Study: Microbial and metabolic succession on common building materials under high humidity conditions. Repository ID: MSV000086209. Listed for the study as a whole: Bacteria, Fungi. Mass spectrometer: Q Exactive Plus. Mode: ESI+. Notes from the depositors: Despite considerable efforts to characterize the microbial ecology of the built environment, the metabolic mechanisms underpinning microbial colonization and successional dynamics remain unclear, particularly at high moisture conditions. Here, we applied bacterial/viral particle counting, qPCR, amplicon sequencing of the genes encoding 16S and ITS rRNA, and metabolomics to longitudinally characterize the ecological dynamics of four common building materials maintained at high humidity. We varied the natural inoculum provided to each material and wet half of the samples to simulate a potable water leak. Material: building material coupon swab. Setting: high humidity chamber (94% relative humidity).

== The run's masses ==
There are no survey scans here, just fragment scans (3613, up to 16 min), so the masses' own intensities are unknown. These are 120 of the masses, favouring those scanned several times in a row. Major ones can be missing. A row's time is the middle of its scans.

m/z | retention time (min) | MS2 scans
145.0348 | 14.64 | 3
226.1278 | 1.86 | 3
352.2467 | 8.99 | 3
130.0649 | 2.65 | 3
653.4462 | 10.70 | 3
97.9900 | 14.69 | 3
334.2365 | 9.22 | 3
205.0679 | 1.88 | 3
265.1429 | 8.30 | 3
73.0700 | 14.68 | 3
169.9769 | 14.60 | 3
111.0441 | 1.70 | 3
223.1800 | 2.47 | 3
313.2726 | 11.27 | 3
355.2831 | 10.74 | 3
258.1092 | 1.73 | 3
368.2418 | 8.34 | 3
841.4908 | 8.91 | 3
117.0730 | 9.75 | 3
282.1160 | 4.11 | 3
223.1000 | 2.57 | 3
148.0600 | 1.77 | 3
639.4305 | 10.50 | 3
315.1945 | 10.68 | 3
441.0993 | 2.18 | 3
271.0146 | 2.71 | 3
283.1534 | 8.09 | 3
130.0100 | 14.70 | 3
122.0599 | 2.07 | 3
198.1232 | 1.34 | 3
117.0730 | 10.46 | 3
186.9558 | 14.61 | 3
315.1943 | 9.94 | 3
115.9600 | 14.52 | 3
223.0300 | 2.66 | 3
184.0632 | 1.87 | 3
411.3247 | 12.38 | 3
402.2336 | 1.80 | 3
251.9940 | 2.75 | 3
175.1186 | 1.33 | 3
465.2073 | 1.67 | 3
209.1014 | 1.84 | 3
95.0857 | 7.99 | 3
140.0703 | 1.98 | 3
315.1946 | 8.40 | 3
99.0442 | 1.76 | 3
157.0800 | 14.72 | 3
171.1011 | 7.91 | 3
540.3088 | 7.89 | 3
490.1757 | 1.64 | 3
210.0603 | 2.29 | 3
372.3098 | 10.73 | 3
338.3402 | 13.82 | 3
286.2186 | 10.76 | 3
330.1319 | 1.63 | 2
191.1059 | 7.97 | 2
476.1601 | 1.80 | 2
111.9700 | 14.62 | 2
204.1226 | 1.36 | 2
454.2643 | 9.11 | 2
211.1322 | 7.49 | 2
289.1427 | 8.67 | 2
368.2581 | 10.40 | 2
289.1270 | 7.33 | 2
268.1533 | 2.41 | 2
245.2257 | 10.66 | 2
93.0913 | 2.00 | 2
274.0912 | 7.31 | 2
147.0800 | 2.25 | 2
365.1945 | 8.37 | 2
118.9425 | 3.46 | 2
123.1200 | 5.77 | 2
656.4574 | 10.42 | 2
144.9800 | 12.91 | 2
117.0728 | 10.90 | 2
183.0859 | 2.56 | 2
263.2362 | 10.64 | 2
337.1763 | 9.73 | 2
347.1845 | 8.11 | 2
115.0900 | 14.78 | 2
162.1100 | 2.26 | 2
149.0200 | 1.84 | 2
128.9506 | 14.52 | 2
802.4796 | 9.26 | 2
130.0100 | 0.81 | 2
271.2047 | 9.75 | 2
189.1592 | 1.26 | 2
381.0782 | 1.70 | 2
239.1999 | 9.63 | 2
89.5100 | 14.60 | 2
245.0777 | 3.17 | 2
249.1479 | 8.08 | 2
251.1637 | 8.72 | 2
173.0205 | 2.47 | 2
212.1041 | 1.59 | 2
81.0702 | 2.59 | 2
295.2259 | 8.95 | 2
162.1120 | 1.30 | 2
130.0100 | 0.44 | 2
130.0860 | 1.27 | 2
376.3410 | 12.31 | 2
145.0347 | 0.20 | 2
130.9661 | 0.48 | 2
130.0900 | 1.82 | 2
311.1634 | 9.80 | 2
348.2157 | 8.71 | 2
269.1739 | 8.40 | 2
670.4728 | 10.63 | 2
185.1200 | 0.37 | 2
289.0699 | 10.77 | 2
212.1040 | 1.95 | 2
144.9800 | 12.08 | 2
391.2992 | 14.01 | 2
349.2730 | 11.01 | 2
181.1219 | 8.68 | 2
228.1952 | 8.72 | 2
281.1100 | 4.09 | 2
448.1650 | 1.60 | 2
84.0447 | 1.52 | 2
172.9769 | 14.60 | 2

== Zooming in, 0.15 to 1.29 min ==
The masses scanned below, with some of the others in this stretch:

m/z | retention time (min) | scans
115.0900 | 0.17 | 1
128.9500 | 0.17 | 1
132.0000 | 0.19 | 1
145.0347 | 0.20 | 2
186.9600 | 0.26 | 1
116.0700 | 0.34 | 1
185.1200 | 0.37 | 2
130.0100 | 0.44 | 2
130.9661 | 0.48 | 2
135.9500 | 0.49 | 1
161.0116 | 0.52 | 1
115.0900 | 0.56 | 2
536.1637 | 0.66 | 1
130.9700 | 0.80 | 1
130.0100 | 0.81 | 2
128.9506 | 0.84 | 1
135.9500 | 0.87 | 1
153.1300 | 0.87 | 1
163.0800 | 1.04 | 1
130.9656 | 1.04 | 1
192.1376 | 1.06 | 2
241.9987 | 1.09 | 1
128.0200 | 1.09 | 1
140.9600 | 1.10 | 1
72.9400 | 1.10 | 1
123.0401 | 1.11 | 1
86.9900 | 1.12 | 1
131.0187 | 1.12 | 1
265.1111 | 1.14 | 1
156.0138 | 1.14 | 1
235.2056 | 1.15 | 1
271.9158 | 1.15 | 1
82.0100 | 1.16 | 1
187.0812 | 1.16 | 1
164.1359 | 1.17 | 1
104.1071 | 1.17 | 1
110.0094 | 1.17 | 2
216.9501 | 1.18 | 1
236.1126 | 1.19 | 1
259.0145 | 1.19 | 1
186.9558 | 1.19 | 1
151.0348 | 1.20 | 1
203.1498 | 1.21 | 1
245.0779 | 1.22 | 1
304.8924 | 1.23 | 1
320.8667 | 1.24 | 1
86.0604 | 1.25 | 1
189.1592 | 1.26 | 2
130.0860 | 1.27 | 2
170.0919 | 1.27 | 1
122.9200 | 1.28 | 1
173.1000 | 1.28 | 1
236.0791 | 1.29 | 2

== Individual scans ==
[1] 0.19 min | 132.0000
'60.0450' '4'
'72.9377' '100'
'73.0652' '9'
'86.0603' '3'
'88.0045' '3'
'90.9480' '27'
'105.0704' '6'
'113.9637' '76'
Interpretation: No confident match or formula.

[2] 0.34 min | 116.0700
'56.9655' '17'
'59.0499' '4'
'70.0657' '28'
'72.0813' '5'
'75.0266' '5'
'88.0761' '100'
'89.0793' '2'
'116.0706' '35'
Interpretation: Likely formula C5H9NO2 ([M+H]+, ion C5H10NO2+).
Peak formulas, by exact mass:
70.0657: C4H8N+ (loss of CH2O2)
72.0813: C4H10N+ (loss of CO2)
88.0761: C4H10NO+ (loss of CO)
116.0706: C5H10NO2+ precursor

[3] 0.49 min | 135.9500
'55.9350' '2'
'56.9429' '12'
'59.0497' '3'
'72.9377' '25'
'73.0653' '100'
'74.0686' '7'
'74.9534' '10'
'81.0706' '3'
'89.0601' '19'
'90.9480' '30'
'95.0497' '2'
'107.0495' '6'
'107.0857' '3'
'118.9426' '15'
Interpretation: Not annotated.

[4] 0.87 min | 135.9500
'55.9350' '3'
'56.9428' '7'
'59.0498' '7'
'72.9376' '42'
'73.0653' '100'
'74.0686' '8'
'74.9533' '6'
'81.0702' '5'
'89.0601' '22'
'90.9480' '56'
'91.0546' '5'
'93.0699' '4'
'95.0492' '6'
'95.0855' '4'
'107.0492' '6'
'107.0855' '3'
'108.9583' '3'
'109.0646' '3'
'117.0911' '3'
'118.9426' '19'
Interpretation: No confident match or formula.

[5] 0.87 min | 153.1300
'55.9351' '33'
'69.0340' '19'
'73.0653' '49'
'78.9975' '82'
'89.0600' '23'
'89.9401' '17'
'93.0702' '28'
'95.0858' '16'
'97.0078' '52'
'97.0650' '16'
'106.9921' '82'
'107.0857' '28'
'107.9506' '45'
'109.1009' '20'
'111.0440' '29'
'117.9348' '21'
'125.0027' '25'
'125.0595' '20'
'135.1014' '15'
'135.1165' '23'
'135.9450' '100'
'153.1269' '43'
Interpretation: No confident match or formula.

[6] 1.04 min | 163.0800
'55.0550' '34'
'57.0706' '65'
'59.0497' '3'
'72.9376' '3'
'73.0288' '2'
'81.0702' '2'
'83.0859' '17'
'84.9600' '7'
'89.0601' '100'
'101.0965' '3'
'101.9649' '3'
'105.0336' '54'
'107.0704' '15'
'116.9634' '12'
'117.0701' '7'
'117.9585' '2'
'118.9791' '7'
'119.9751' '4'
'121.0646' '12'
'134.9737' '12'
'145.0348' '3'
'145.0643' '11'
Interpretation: Small ions: 89.0601 C4H9O2+, 83.0859 C6H11+, 57.0706 C4H9+, 55.0550 C4H7+. Possible markers: 89.0601 (polyethylene glycol unit).

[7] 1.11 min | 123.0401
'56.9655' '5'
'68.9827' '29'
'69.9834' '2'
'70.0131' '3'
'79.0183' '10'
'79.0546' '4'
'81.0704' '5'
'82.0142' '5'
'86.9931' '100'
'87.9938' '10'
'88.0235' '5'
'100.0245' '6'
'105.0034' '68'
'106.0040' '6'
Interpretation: No confident match or formula.

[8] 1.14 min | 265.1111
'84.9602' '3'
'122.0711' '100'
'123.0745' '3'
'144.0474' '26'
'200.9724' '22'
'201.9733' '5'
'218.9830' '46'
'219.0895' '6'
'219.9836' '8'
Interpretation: Composition C12H17N4OS+; not identified further.
Peak formulas, by exact mass:
122.0711: C6H8N3+ (loss of C6H9NOS)
144.0474: C6H10NOS+ (loss of C6H7N3)

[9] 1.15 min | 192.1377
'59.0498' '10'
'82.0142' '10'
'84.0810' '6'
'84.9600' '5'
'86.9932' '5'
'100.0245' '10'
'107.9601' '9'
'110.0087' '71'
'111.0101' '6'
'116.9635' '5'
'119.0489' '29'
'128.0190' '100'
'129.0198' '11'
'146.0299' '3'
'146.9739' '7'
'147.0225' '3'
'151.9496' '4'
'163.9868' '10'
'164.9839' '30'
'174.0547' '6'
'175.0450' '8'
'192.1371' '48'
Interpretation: Ion formula probably C12H18NO+. A better scan would help confirm this. Much of the strong signal is not assigned to this ion.

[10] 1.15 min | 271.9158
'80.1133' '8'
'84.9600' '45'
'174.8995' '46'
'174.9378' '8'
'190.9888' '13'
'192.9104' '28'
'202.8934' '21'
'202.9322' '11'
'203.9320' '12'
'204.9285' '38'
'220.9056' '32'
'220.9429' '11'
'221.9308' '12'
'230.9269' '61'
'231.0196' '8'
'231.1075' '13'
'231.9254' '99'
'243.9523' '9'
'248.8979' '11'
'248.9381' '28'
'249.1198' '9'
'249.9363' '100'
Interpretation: Likely inorganic or metal-containing ion.

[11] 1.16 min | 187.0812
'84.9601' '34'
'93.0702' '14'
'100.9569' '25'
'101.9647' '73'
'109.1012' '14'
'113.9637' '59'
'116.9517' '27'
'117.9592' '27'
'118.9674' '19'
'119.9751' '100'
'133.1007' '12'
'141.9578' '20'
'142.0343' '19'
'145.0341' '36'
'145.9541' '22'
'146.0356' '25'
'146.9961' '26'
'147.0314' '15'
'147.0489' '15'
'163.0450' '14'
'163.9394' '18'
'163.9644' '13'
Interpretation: Precursor loses C3H6 to 145.0341.

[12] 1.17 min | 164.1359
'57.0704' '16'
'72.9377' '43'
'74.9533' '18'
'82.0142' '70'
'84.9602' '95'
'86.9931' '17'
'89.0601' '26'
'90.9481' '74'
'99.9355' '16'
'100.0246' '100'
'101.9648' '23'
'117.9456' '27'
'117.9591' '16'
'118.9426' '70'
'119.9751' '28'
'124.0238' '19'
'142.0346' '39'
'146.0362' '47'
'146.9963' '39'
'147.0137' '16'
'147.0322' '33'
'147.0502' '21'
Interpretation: Unassigned.

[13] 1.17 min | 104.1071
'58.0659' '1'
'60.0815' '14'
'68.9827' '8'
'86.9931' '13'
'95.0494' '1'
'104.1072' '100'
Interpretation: Choline, C[N+](C)(C)CCO; C5H14NO, [M]+. No standard was run.

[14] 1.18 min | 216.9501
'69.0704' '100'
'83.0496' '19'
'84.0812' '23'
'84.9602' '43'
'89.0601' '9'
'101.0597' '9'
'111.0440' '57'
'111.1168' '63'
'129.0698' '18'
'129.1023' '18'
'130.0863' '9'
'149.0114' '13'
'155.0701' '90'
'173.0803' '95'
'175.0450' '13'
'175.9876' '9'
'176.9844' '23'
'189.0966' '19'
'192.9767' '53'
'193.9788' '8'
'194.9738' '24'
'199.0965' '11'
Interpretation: Likely inorganic or metal-containing ion. A better scan would help confirm this.

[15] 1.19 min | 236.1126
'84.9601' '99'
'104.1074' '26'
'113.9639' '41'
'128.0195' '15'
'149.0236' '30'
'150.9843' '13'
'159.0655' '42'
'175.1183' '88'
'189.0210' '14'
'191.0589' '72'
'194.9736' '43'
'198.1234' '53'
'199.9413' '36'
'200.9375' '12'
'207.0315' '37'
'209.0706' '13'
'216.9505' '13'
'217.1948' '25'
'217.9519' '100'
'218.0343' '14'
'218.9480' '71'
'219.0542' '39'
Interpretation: Ion formula probably C9H18NO6+. A better scan would help confirm this. Much of the strong signal is not assigned to this ion.

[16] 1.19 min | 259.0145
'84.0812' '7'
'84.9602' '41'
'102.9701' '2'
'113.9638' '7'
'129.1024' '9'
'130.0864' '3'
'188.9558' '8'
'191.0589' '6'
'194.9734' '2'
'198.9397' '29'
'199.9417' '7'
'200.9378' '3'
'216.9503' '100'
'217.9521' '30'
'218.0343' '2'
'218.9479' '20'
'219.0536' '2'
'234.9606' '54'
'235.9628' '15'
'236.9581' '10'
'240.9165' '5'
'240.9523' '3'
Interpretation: Likely inorganic or metal-containing ion.

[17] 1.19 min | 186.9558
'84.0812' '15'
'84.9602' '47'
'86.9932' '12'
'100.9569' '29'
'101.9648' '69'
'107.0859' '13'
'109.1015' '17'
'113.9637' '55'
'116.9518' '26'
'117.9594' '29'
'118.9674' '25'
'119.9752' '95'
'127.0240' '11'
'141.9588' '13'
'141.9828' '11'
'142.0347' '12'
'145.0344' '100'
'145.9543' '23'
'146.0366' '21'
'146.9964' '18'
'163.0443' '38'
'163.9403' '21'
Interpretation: Likely inorganic or metal-containing ion. A better scan would help confirm this.

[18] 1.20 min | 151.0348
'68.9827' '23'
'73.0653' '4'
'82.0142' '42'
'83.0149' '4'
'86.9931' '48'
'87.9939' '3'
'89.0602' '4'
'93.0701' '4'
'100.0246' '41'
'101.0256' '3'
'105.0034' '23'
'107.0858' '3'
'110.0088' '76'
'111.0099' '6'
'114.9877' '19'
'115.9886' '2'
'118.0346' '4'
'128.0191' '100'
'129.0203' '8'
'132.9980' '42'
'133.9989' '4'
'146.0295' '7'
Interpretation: Probably not a sample metabolite as such: magnesium adduct ion, MgC5H7N2O2+. A better scan would help confirm this.

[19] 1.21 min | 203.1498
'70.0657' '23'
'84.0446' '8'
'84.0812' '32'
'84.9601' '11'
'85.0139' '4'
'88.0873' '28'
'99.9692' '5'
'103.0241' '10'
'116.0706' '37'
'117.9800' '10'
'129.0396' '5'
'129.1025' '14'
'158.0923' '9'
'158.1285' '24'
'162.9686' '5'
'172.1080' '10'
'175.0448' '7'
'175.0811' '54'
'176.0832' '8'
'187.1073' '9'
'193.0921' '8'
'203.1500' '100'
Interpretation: Likely formula C8H18N4O2 ([M+H]+, ion C8H19N4O2+).
Peak formulas, by exact mass:
70.0657: C4H8N+ (loss of C4H11N3O2)
84.0446: C4H6NO+ (loss of C4H13N3O)
84.0812: C5H10N+ (loss of C3H9N3O2)
88.0873: C3H10N3+ (loss of C5H9NO2)
116.0706: C5H10NO2+ (loss of C3H9N3)
129.1025: C6H13N2O+ (loss of C2H6N2O)
158.0923: C6H12N3O2+ (loss of C2H7N)
158.1285: C7H16N3O+ (loss of CH3NO)
172.1080: C7H14N3O2+ (loss of CH5N)
203.1500: C8H19N4O2+ precursor
Chance of each structure for C8H18N4O2 [M+H]+:
Symmetric dimethylarginine, CN=C(NC)NCCCC(N)C(=O)O: 0.15
other: 0.85

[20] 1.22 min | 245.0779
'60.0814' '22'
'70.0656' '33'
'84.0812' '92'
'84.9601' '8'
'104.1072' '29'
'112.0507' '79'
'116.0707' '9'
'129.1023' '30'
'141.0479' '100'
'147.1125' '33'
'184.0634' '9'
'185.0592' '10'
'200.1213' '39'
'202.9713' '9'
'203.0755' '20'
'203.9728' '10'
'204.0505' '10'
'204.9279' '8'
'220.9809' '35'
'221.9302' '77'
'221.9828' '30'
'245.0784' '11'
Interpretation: Small ions: 147.1125 C6H15N2O2+, 129.1023 C6H13N2O+, 116.0707 C5H10NO2+, 84.0812 C5H10N+, 70.0656 C4H8N+, 60.0814 C3H10N+. Possible markers: 84.0812 (lysine or pipecolate immonium), 70.0656 (proline immonium).

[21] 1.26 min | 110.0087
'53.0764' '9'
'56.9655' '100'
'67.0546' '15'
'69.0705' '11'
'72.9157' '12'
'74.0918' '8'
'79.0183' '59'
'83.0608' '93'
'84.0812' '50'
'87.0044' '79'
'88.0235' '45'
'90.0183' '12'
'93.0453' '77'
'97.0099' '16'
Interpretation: Unassigned.

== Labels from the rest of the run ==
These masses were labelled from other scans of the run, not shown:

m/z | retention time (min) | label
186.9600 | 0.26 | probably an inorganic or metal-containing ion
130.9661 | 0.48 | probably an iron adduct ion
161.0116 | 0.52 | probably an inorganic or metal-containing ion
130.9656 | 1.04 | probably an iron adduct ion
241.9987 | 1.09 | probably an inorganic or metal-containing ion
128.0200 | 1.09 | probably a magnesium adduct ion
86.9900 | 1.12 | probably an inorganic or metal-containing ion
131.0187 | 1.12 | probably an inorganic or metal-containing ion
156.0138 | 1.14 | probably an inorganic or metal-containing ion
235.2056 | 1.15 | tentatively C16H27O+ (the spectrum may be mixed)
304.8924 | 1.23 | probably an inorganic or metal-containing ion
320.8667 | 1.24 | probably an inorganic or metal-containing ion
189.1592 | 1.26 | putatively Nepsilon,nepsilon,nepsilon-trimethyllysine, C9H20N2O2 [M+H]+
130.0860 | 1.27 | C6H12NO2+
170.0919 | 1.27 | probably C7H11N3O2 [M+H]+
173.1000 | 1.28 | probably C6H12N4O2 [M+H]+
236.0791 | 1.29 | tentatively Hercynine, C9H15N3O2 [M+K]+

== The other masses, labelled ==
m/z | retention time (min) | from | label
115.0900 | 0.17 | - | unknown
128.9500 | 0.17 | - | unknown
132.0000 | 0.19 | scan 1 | unknown
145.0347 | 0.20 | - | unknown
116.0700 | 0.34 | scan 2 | probably C5H9NO2 [M+H]+
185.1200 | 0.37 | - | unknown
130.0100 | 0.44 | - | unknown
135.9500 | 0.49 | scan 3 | unknown
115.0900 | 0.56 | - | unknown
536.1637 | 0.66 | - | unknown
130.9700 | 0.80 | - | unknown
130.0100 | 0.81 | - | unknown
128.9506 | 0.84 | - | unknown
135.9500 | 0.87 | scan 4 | unknown
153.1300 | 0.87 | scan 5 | unknown
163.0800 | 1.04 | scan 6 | unknown
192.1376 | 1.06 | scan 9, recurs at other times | tentatively C12H18NO+ (the spectrum may be mixed) (perhaps background, or a peak's tail)
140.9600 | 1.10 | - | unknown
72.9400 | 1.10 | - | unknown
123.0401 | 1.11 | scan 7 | unknown
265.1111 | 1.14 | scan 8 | C12H17N4OS+
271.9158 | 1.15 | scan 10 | probably an inorganic or metal-containing ion
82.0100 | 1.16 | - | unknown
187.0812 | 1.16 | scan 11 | unknown
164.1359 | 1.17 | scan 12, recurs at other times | unknown (perhaps background, or a peak's tail)
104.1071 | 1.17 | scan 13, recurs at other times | likely Choline, C5H14NO [M]+ (perhaps background, or a peak's tail)
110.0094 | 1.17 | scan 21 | unknown
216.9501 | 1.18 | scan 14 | probably an inorganic or metal-containing ion
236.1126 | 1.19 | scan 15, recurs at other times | tentatively C9H18NO6+ (the spectrum may be mixed) (perhaps background, or a peak's tail)
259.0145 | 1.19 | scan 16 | probably an inorganic or metal-containing ion
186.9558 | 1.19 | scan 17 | probably an inorganic or metal-containing ion
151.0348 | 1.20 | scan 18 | probably a magnesium adduct ion
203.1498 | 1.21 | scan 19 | probably C8H18N4O2 [M+H]+
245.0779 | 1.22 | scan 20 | unknown
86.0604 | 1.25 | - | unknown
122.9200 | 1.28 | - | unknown